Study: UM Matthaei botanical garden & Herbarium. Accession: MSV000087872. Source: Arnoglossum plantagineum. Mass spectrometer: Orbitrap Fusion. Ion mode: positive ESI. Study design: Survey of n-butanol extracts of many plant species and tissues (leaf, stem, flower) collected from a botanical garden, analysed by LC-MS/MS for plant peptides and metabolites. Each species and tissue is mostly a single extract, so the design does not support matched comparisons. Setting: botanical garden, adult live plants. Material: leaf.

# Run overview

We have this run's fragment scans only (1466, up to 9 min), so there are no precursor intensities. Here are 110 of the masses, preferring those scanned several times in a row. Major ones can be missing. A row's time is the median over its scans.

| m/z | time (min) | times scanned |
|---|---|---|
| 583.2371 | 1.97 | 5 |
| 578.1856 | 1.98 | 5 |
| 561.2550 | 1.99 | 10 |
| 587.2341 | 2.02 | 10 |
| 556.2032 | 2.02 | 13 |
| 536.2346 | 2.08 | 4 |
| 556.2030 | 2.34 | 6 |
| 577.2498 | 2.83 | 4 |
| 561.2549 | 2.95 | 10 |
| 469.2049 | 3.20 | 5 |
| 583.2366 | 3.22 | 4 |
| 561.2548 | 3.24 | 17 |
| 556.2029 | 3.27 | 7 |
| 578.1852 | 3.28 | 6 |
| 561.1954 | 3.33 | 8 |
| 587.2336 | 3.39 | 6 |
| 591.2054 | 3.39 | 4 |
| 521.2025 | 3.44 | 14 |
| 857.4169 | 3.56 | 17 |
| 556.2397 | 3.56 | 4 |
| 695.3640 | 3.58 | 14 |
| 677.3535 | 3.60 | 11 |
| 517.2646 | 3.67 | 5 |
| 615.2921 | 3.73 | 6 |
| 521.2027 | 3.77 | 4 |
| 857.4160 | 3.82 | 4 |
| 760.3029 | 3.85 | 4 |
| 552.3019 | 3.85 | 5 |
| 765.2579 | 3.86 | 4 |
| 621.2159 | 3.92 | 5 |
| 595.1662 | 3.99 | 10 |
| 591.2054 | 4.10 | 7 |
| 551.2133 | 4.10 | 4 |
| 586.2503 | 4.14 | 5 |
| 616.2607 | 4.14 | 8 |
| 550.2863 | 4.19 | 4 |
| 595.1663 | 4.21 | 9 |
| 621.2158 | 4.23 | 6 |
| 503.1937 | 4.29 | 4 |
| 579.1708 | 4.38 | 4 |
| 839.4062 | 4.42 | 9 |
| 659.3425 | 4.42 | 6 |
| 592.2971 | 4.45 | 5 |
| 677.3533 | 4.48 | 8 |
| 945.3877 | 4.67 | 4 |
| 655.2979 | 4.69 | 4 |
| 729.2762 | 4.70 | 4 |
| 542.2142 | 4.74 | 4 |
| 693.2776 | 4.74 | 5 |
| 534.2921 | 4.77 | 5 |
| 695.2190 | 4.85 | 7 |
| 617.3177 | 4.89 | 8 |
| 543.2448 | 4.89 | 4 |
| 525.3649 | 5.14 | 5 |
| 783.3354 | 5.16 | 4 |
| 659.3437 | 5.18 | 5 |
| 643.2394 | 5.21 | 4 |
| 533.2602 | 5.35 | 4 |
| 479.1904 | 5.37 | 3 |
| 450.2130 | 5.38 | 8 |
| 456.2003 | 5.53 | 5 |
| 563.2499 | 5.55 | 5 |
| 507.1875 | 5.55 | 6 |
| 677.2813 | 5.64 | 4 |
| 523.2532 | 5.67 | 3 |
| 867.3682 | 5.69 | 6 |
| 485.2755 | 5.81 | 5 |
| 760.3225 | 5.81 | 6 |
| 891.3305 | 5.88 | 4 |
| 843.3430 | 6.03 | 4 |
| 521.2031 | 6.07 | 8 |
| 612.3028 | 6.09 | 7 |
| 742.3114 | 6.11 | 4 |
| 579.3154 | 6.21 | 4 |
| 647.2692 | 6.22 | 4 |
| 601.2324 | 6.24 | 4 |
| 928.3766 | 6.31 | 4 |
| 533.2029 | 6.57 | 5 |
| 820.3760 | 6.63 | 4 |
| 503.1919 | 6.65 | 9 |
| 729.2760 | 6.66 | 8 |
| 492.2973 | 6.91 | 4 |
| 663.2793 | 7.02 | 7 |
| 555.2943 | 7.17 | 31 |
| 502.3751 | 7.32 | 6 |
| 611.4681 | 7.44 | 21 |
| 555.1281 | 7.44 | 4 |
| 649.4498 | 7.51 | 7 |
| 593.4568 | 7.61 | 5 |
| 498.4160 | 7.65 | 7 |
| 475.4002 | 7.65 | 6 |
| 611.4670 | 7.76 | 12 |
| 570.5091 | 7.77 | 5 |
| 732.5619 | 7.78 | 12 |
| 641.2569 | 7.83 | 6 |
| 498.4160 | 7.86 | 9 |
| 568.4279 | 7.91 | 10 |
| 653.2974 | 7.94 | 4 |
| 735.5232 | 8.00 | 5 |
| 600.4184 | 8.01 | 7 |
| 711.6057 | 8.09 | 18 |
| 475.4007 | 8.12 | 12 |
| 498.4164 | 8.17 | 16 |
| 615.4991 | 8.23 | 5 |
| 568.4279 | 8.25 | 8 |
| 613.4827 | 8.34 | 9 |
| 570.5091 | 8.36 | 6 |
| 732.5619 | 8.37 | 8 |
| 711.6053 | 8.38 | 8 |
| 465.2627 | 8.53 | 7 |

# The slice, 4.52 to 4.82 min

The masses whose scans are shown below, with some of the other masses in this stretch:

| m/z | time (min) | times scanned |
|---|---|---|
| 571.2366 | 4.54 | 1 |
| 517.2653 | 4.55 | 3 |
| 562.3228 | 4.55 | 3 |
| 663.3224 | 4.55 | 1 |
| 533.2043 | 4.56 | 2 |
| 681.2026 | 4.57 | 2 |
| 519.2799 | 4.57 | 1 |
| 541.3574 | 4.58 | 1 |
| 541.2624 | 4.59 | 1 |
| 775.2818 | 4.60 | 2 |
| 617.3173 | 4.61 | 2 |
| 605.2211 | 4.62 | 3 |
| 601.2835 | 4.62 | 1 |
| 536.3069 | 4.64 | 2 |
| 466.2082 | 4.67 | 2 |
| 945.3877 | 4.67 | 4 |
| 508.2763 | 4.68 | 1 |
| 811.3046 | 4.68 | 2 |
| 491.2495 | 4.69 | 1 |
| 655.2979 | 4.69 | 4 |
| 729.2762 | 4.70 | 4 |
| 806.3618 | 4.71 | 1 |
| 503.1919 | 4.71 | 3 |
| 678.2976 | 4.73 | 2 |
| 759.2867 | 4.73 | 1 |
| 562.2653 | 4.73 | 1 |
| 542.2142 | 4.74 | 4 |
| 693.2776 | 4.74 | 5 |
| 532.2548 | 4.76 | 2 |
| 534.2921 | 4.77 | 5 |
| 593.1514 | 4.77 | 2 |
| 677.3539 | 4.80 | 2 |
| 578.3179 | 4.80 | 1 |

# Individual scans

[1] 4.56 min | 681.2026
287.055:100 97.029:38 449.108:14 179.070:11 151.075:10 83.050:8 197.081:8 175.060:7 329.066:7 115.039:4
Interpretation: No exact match. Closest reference: kaempferol-3-O-hexoxyl-hexoside, O=c1c(OC2OC(COC3OC(CO)C(O)C(O)C3O)C(O)C(O)C2O)c(-c2ccc(O)cc2)oc2cc(O)cc(O)c12 ([M+H]+ 611.1607), shifted by +70.0419 (+C4H6O). That gives C31H36O17 ([M+H]+). Treat the relationship as a lead only.
Annotated peaks: 97.029 C5H5O2+; 151.075 C9H11O2+; 179.070 C10H11O3+; 197.081 C10H13O4+; 287.055 C15H11O6+; 449.108 C21H21O11+

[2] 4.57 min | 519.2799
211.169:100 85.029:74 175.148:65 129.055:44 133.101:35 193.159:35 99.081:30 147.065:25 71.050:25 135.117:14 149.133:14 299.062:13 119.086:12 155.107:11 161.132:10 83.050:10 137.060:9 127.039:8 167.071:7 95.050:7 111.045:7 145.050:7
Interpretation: Likely formula C25H42O11 ([M+H]+, ion C25H43O11+).
Annotated peaks: 71.050 C4H7O+; 83.050 C5H7O+; 85.029 C4H5O2+; 95.050 C6H7O+; 99.081 C6H11O+; 111.045 C6H7O2+; 119.086 C9H11+; 127.039 C6H7O3+; 129.055 C6H9O3+; 133.101 C10H13+; 135.117 C10H15+; 137.060 C8H9O2+; 145.050 C6H9O4+; 147.065 C6H11O4+; 149.133 C11H17+; 155.107 C9H15O2+; 161.132 C12H17+; 167.071 C9H11O3+; 175.148 C13H19+; 193.159 C13H21O+; 211.169 C13H23O2+; 299.062 C9H15O11+

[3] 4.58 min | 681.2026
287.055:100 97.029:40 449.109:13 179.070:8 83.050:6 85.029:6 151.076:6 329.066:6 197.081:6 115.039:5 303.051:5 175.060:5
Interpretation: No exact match. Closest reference: Camelliaside B, CC1OC(OCC2OC(Oc3c(-c4ccc(O)cc4)oc4cc(O)cc(O)c4c3=O)C(OC3OCC(O)C(O)C3O)C(O)C2O)C(O)C(O)C1O ([M+H]+ 727.2080), shifted by -46.0055 (-CH2O2). Ion C31H37O17+, neutral C31H36O17. The scaffold is a hypothesis.
Annotated peaks: 83.050 C5H7O+; 85.029 C4H5O2+; 97.029 C5H5O2+; 115.039 C5H7O3+; 179.070 C10H11O3+; 197.081 C10H13O4+; 287.055 C15H11O6+; 449.109 C21H21O11+

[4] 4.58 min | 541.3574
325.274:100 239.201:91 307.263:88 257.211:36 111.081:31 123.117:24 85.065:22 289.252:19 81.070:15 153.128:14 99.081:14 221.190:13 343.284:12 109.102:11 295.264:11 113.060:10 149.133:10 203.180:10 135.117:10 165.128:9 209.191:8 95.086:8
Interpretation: Tentative composition C26H53O11+.
Annotated peaks: 81.070 C6H9+; 85.065 C5H9O+; 95.086 C7H11+; 99.081 C6H11O+; 109.102 C8H13+; 111.081 C7H11O+; 113.060 C6H9O2+; 123.117 C9H15+; 135.117 C10H15+; 149.133 C11H17+; 153.128 C10H17O+; 165.128 C11H17O+; 203.180 C15H23+; 209.191 C14H25O+; 221.190 C15H25O+; 239.201 C15H27O2+; 257.211 C15H29O3+; 289.252 C20H33O+; 295.264 C19H35O2+; 343.284 C20H39O4+

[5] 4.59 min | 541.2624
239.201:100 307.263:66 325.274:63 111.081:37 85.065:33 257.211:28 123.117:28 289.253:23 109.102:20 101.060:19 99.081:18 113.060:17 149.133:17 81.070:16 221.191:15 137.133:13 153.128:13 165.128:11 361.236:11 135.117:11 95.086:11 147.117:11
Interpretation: Comes out with scan 2, and the two masses fit one molecule, C25H42O11, as [M+H]+ there and [M+Na]+ here. From this scan alone: Ranked ion formulas (unconfirmed): C25H42NaO11+ 0.26; C27H41O11+ 0.14. By mass alone: 165.128 C11H17O+, 153.128 C10H17O+, 149.133 C11H17+, 147.117 C11H15+, 137.133 C10H17+, 135.117 C10H15+, 123.117 C9H15+, 113.060 C6H9O2+, 111.081 C7H11O+, 109.102 C8H13+, 101.060 C5H9O2+, 99.081 C6H11O+, 95.086 C7H11+, 85.065 C5H9O+, 81.070 C6H9+.

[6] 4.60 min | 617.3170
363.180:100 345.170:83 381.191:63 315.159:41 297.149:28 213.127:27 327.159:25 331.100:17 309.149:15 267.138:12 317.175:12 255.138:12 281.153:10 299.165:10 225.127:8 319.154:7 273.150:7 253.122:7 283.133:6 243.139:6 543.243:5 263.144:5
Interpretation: Tentative composition C30H49O13+.
Annotated peaks: 213.127 C15H17O+; 225.127 C16H17O+; 243.139 C16H19O2+; 253.122 C17H17O2+; 255.138 C17H19O2+; 263.144 C19H19O+; 267.138 C18H19O2+; 273.150 C17H21O3+; 281.153 C19H21O2+; 283.133 C18H19O3+; 297.149 C19H21O3+; 299.165 C19H23O3+; 309.149 C20H21O3+; 315.159 C19H23O4+; 317.175 C19H25O4+; 319.154 C18H23O5+; 327.159 C20H23O4+; 363.180 C20H27O6+; 381.191 C20H29O7+; 543.243 C26H39O12+ (loss of C4H10O)

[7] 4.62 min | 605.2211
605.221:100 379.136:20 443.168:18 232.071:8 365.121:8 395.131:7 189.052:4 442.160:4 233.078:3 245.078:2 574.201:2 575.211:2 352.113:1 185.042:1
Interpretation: Likely formula C28H38O13 ([M+Na]+, ion C28H38NaO13+).
Annotated peaks: 185.042 C6H10NaO5+; 189.052 C9H10NaO3+; 232.071 C11H13NaO4+•; 233.078 C11H14NaO4+; 245.078 C12H14NaO4+; 365.121 C16H22NaO8+; 379.136 C17H24NaO8+; 395.131 C17H24NaO9+; 442.160 C22H27NaO8+•; 443.168 C22H28NaO8+; 575.211 C27H36NaO12+ (loss of CH2O); 605.221 precursor
Ranked candidates for C28H38O13 [M+Na]+: COc1cc(C=CCO)cc(OC)c1OC(CO)Cc1cc(OC)c(OC2OC(CO)C(O)C(O)C2O)c(OC)c1 (in silico) 0.16; COc1cc(C=CCO)cc(OC)c1OC(C)C(O)c1cc(OC)c(OC2OC(CO)C(O)C(O)C2O)c(OC)c1 0.07; none of these 0.77

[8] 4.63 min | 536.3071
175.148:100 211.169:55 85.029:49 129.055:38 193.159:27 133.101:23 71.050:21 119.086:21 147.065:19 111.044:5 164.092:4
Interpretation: Elutes with scan 2, and the two masses fit one molecule, C25H42O11, as [M+H]+ there and [M+NH4]+ here. The ion is then C25H46NO11+.
Annotated peaks: 71.050 C4H7O+; 85.029 C4H5O2+; 111.044 C6H7O2+; 119.086 C9H11+; 129.055 C6H9O3+; 133.101 C10H13+; 147.065 C6H11O4+; 164.092 C6H14NO4+; 175.148 C13H19+; 193.159 C13H21O+; 211.169 C13H23O2+

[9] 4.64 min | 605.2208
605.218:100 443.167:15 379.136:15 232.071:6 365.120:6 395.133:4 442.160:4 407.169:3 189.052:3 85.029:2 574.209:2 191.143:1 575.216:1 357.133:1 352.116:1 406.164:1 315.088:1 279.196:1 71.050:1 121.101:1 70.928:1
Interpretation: Likely formula C28H38O13 ([M+Na]+, ion C28H38NaO13+).
Annotated peaks: 71.050 C4H7O+; 85.029 C4H5O2+; 121.101 C9H13+; 189.052 C9H10NaO3+; 191.143 C13H19O+; 232.071 C11H13NaO4+•; 279.196 C17H27O3+; 315.088 C17H15O6+; 365.120 C16H22NaO8+; 379.136 C17H24NaO8+; 442.160 C22H27NaO8+•; 443.167 C22H28NaO8+; 605.218 precursor
Ranked candidates for C28H38O13 [M+Na]+: COc1cc(C=CCO)cc(OC)c1OC(CO)Cc1cc(OC)c(OC2OC(CO)C(O)C(O)C2O)c(OC)c1 (in silico) 0.16; COc1cc(C=CCO)cc(OC)c1OC(C)C(O)c1cc(OC)c(OC2OC(CO)C(O)C(O)C2O)c(OC)c1 0.07; none of these 0.77

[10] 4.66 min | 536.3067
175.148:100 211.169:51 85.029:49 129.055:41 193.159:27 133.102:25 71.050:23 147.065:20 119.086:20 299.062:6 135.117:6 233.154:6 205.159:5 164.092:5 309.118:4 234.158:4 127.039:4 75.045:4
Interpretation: Comes out with scan 2, and the two masses fit one molecule, C25H42O11, as [M+H]+ there and [M+NH4]+ here. The ion is then C25H46NO11+.
Annotated peaks: 71.050 C4H7O+; 75.045 C3H7O2+; 85.029 C4H5O2+; 119.086 C9H11+; 127.039 C6H7O3+; 129.055 C6H9O3+; 133.102 C10H13+; 135.117 C10H15+; 147.065 C6H11O4+; 164.092 C6H14NO4+; 175.148 C13H19+; 193.159 C13H21O+; 205.159 C14H21O+; 211.169 C13H23O2+; 233.154 C15H21O2+; 299.062 C9H15O11+; 309.118 C12H21O9+

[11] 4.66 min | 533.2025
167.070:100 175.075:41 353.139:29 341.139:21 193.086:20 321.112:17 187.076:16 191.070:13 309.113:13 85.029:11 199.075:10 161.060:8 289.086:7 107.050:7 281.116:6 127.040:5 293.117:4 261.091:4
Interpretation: [M+H-H2O]+ of C27H34O12; a weak lead is COc1cc(C2Oc3c(OC)cc(C=CCO)cc3C2COC2OC(CO)C(O)C(O)C2O)cc(OC)c1O or something close to it.
Annotated peaks: 85.029 C4H5O2+; 107.050 C7H7O+; 127.040 C6H7O3+; 161.060 C10H9O2+; 167.070 C9H11O3+; 175.075 C11H11O2+; 187.076 C12H11O2+; 191.070 C11H11O3+; 193.086 C11H13O3+; 199.075 C13H11O2+; 261.091 C18H13O2+; 281.116 C18H17O3+; 289.086 C19H13O3+; 293.117 C19H17O3+; 309.113 C19H17O4+; 321.112 C20H17O4+; 341.139 C20H21O5+; 353.139 C21H21O5+

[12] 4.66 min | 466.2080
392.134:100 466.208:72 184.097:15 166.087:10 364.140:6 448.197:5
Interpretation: Likely formula C23H31NO9 ([M+H]+, ion C23H32NO9+). A better scan would help confirm this.
Annotated peaks: 166.087 C9H12NO2+; 184.097 C9H14NO3+; 364.140 C18H22NO7+; 392.134 C19H22NO8+ (loss of C4H10O); 448.197 C23H30NO8+ (loss of H2O); 466.208 precursor
Ranked candidates for C23H31NO9 [M+H]+: CC=C1C(=O)OC2CCN(C)CC=C(COC(=O)C(C)(OC(C)=O)C(C)C1OC(C)=O)C2=O 0.12; none of these 0.88

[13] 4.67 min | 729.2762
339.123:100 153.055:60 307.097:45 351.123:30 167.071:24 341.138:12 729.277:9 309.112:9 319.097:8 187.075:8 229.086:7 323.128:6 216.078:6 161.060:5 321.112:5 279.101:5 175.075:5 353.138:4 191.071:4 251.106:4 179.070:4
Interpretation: The ion is C37H45O15+.
Annotated peaks: 153.055 C8H9O3+; 161.060 C10H9O2+; 167.071 C9H11O3+; 175.075 C11H11O2+; 179.070 C10H11O3+; 187.075 C12H11O2+; 191.071 C11H11O3+; 229.086 C14H13O3+; 251.106 C17H15O2+; 279.101 C18H15O3+; 307.097 C19H15O4+; 309.112 C19H17O4+; 319.097 C20H15O4+; 321.112 C20H17O4+; 323.128 C20H19O4+; 339.123 C20H19O5+; 341.138 C20H21O5+; 351.123 C21H19O5+; 353.138 C21H21O5+; 729.277 precursor

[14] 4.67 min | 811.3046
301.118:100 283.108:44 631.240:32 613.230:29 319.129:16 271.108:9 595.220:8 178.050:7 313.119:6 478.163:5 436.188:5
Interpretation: Tentative composition C39H47N4O15+.
Annotated peaks: 178.050 C9H8NO3+; 271.108 C15H15N2O3+; 283.108 C16H15N2O3+; 301.118 C16H17N2O4+; 313.119 C17H17N2O4+; 319.129 C16H19N2O5+; 436.188 C24H26N3O5+; 595.220 C32H35O11+; 631.240 C33H35N4O9+

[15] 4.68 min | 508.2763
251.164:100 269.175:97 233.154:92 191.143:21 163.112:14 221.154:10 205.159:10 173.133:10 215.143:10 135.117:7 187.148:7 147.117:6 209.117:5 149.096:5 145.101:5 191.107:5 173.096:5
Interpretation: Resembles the [M+NH4]+ spectrum of Atractyloside A (CC(C)(OC1OC(CO)C(O)C(O)C1O)C1CCC(O)(CO)C2CC(=O)C(C)(O)C2C1, m/z 466.2647); the precursor differs by +C2H2O. So [M+NH4]+ of C23H38O11. The formula is firmer than the structure.
Annotated peaks: 135.117 C10H15+; 145.101 C11H13+; 147.117 C11H15+; 149.096 C10H13O+; 163.112 C11H15O+; 173.096 C12H13O+; 173.133 C13H17+; 187.148 C14H19+; 191.107 C12H15O2+; 191.143 C13H19O+; 205.159 C14H21O+; 215.143 C15H19O+; 233.154 C15H21O2+; 251.164 C15H23O3+; 269.175 C15H25O4+

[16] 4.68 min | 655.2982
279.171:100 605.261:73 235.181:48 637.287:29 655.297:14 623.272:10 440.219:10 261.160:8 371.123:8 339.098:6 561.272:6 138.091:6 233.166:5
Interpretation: Tentative composition C32H47O14+. A better scan would help confirm this. Much of the strong signal is not assigned to this ion.

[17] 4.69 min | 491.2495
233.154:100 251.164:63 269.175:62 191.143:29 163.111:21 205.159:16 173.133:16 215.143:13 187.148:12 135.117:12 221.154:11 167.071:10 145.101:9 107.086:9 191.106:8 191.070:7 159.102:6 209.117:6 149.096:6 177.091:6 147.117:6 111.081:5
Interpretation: Elutes with scan 15, and the two masses fit one molecule, C23H38O11, as [M+NH4]+ there and [M+H]+ here. So this ion is probably C23H39O11+.
Annotated peaks: 107.086 C8H11+; 111.081 C7H11O+; 135.117 C10H15+; 145.101 C11H13+; 147.117 C11H15+; 149.096 C10H13O+; 159.102 C8H15O3+; 163.111 C11H15O+; 167.071 C9H11O3+; 173.133 C13H17+; 177.091 C11H13O2+; 187.148 C14H19+; 191.070 C11H11O3+; 191.106 C12H15O2+; 191.143 C13H19O+; 205.159 C14H21O+; 209.117 C12H17O3+; 215.143 C15H19O+; 221.154 C14H21O2+; 233.154 C15H21O2+; 251.164 C15H23O3+; 269.175 C15H25O4+

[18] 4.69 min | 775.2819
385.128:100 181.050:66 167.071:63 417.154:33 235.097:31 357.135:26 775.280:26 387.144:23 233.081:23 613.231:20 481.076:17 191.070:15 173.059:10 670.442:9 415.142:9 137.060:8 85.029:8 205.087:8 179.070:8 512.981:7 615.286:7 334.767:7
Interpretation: The ion is C38H47O17+. Likely class: Lignan glycosides.
Annotated peaks: 85.029 C4H5O2+; 137.060 C8H9O2+; 167.071 C9H11O3+; 173.059 C11H9O2+; 179.070 C10H11O3+; 181.050 C9H9O4+; 191.070 C11H11O3+; 205.087 C12H13O3+; 233.081 C13H13O4+; 235.097 C13H15O4+; 357.135 C20H21O6+; 385.128 C21H21O7+; 387.144 C21H23O7+; 417.154 C22H25O8+; 481.076 C24H17O11+; 613.231 C32H37O12+; 775.280 precursor

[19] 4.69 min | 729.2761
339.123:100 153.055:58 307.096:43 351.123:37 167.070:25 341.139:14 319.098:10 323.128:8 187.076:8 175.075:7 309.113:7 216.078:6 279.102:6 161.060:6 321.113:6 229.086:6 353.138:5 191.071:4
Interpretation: The ion is C37H45O15+.
Annotated peaks: 153.055 C8H9O3+; 161.060 C10H9O2+; 167.070 C9H11O3+; 175.075 C11H11O2+; 187.076 C12H11O2+; 191.071 C11H11O3+; 229.086 C14H13O3+; 279.102 C18H15O3+; 307.096 C19H15O4+; 309.113 C19H17O4+; 319.098 C20H15O4+; 321.113 C20H17O4+; 323.128 C20H19O4+; 339.123 C20H19O5+; 341.139 C20H21O5+; 351.123 C21H19O5+; 353.138 C21H21O5+

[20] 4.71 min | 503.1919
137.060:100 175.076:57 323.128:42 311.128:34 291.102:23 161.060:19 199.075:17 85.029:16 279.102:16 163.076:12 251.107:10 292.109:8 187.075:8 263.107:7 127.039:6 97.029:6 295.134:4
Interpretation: The ion is C26H31O10+.
Annotated peaks: 85.029 C4H5O2+; 97.029 C5H5O2+; 127.039 C6H7O3+; 137.060 C8H9O2+; 161.060 C10H9O2+; 163.076 C10H11O2+; 175.076 C11H11O2+; 187.075 C12H11O2+; 199.075 C13H11O2+; 251.107 C17H15O2+; 263.107 C18H15O2+; 279.102 C18H15O3+; 291.102 C19H15O3+; 295.134 C19H19O3+; 311.128 C19H19O4+; 323.128 C20H19O4+

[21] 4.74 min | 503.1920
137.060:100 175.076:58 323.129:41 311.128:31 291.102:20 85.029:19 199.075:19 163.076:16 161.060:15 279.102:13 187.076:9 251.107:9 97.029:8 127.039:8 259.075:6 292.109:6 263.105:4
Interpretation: The ion is C26H31O10+.
Annotated peaks: 85.029 C4H5O2+; 97.029 C5H5O2+; 127.039 C6H7O3+; 137.060 C8H9O2+; 161.060 C10H9O2+; 163.076 C10H11O2+; 175.076 C11H11O2+; 187.076 C12H11O2+; 199.075 C13H11O2+; 251.107 C17H15O2+; 259.075 C18H11O2+; 279.102 C18H15O3+; 291.102 C19H15O3+; 311.128 C19H19O4+; 323.129 C20H19O4+

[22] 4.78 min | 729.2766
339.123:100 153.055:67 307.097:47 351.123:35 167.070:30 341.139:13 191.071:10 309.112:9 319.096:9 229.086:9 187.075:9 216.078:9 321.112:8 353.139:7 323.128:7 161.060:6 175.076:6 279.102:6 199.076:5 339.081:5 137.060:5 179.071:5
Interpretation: The ion is C37H45O15+.
Annotated peaks: 137.060 C8H9O2+; 153.055 C8H9O3+; 161.060 C10H9O2+; 167.070 C9H11O3+; 175.076 C11H11O2+; 179.071 C10H11O3+; 187.075 C12H11O2+; 191.071 C11H11O3+; 199.076 C13H11O2+; 229.086 C14H13O3+; 279.102 C18H15O3+; 307.097 C19H15O4+; 309.112 C19H17O4+; 319.096 C20H15O4+; 321.112 C20H17O4+; 323.128 C20H19O4+; 339.123 C20H19O5+; 341.139 C20H21O5+; 351.123 C21H19O5+; 353.139 C21H21O5+

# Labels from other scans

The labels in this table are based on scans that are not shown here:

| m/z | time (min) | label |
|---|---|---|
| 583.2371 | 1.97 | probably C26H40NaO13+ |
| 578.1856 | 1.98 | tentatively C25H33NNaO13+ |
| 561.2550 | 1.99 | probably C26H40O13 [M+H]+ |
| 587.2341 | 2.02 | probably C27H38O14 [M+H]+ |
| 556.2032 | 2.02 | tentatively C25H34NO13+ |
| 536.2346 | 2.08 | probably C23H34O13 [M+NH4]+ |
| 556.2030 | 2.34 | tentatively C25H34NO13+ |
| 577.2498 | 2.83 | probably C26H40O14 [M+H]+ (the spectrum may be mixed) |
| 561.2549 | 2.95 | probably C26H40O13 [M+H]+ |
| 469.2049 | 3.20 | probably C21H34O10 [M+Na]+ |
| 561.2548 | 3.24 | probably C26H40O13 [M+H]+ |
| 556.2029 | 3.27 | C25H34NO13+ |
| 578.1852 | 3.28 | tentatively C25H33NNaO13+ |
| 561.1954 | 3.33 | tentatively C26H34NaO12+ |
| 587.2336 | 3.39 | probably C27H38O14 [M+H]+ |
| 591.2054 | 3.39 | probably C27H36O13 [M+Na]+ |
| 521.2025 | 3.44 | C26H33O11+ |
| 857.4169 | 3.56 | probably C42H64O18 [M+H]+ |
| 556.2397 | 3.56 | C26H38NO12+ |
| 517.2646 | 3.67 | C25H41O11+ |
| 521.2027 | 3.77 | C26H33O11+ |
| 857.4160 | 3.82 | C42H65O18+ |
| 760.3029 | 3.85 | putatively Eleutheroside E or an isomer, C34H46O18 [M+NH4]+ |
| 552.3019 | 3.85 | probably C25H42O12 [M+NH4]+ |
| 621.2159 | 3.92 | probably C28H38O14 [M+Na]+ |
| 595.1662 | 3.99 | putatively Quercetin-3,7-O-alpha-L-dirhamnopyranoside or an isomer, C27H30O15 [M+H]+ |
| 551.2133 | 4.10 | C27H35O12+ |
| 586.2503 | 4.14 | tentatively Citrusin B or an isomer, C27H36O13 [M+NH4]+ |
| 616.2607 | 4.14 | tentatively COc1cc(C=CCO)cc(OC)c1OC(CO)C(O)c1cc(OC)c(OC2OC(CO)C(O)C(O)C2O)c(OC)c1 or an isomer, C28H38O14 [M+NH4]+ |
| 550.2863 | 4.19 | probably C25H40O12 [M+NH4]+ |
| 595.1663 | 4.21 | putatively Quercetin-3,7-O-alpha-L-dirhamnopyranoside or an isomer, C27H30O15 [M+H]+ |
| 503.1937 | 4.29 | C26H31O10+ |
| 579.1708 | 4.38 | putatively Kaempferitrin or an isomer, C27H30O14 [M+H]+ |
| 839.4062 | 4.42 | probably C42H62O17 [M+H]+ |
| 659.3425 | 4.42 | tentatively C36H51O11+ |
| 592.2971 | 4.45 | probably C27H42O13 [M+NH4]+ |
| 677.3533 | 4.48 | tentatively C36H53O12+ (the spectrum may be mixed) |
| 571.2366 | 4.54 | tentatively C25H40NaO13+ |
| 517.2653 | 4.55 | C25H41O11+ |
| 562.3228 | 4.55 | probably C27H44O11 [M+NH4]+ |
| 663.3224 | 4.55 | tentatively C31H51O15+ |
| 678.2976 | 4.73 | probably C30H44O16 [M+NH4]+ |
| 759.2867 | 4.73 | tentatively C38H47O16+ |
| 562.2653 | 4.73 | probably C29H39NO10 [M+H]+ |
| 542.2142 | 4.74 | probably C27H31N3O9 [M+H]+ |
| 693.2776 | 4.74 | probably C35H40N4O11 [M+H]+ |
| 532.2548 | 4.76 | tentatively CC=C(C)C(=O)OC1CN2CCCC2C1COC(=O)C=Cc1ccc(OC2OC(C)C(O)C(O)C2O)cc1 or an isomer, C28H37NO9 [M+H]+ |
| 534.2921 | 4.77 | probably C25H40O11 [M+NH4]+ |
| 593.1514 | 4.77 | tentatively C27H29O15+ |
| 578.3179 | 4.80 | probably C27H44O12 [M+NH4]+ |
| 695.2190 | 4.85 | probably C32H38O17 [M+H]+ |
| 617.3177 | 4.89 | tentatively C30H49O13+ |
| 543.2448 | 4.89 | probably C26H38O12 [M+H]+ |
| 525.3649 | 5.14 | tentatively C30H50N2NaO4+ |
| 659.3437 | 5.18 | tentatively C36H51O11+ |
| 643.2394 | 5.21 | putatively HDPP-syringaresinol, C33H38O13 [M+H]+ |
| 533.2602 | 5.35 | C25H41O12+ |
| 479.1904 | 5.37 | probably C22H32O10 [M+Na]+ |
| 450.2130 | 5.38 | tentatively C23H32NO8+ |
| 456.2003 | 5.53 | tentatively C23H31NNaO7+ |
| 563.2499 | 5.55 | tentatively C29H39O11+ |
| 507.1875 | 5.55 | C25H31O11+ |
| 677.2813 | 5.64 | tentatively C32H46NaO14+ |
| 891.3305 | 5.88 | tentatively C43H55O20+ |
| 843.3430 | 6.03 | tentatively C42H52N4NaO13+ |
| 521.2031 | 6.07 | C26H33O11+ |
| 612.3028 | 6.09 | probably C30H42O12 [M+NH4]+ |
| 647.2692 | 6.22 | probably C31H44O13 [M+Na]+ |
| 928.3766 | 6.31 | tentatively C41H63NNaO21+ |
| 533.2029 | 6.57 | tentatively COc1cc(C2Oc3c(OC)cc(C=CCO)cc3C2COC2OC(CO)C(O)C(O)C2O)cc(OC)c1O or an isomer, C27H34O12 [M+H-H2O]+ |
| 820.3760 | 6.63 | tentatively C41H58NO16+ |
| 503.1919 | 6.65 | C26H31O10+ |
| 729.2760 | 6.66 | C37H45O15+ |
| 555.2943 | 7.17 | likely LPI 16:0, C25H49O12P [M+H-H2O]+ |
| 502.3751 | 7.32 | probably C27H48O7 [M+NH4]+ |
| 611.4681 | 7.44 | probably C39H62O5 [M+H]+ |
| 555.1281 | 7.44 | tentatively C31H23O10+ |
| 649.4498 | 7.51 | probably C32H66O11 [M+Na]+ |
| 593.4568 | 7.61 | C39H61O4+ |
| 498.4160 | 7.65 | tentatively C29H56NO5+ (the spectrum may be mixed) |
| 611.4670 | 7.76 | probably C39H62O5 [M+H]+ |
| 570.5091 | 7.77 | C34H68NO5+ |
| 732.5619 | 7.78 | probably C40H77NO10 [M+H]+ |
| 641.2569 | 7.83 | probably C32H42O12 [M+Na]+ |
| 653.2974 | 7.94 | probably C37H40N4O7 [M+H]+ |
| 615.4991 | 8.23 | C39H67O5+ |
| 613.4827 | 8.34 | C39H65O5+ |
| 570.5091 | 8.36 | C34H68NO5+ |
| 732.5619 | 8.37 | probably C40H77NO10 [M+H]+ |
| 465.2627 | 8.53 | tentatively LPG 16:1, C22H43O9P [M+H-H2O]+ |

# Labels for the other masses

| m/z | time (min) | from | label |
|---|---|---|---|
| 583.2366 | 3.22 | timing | probably [M+Na]+ of the molecule that gives 561.2548 (C26H40O13) |
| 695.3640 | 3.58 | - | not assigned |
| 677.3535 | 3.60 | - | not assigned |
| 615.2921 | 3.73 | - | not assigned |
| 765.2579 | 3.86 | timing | probably [M+Na]+ of the molecule that gives 760.3029 (putatively Eleutheroside E or an isomer) |
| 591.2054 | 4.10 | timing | probably [M+Na]+ of the molecule that gives 586.2503 (tentatively Citrusin B or an isomer) |
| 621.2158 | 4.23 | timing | probably [M+Na]+ of the molecule that gives 616.2607 (C28H38O14) |
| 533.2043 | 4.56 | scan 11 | tentatively COc1cc(C2Oc3c(OC)cc(C=CCO)cc3C2COC2OC(CO)C(O)C(O)C2O)cc(OC)c1O or an isomer, C27H34O12 [M+H-H2O]+ |
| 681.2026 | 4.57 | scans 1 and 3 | probably C31H36O17 [M+H]+ |
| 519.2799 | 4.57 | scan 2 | probably C25H42O11 [M+H]+ |
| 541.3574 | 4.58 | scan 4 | tentatively C26H53O11+ |
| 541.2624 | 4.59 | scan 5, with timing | probably [M+Na]+ of the molecule that gives 519.2799 (C25H42O11) |
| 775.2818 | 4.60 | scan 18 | C38H47O17+ |
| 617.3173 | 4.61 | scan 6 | tentatively C30H49O13+ |
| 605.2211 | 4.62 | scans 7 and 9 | probably C28H38O13 [M+Na]+ |
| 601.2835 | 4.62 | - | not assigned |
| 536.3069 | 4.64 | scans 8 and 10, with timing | probably [M+NH4]+ of the molecule that gives 519.2799 (C25H42O11) |
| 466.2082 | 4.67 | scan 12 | probably C23H31NO9 [M+H]+ |
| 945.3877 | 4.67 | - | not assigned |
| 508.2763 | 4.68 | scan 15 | probably C23H38O11 [M+NH4]+ |
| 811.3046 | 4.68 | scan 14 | tentatively C39H47N4O15+ |
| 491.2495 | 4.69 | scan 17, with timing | probably [M+H]+ of the molecule that gives 508.2763 (C23H38O11) |
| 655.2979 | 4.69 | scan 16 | tentatively C32H47O14+ (the spectrum may be mixed) |
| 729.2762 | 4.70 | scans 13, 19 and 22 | C37H45O15+ |
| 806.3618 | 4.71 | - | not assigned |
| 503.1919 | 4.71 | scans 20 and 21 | C26H31O10+ |
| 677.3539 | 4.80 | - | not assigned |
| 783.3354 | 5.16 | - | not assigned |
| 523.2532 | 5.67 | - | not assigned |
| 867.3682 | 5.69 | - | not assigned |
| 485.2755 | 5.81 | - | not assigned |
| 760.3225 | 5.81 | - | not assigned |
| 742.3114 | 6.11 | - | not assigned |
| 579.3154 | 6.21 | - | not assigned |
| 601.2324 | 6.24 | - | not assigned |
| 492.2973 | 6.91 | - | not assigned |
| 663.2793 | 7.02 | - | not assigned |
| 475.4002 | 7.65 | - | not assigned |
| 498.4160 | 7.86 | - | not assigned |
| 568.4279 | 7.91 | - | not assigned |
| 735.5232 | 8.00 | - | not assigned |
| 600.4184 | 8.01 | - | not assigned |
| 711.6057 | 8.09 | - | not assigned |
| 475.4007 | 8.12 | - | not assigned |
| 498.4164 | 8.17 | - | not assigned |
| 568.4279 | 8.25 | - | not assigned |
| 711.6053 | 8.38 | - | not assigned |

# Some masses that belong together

- At 3.24 min, 2 masses probably come from one molecule, C26H40O13: 561.2548 [M+H]+ and 583.2366 [M+Na]+.
- At 3.85 min, 2 masses probably come from one molecule, putatively Eleutheroside E or an isomer (C34H46O18): 760.3029 [M+NH4]+ and 765.2579 [M+Na]+.
- At 4.14 min, 2 masses probably come from one molecule, tentatively Citrusin B or an isomer (C27H36O13): 586.2503 [M+NH4]+ and 591.2054 [M+Na]+.
- At 4.14 min, 2 masses probably come from one molecule, tentatively COc1cc(C=CCO)cc(OC)c1OC(CO)C(O)c1cc(OC)c(OC2OC(CO)C(O)C(O)C2O)c(OC)c1 or an isomer (C28H38O14): 616.2607 [M+NH4]+ and 621.2158 [M+Na]+.
- At 4.57 min, 3 masses probably come from one molecule, C25H42O11: 519.2799 [M+H]+, 541.2624 [M+Na]+ and 536.3069 [M+NH4]+.
- At 4.68 min, 2 masses probably come from one molecule, C23H38O11: 508.2763 [M+NH4]+ and 491.2495 [M+H]+.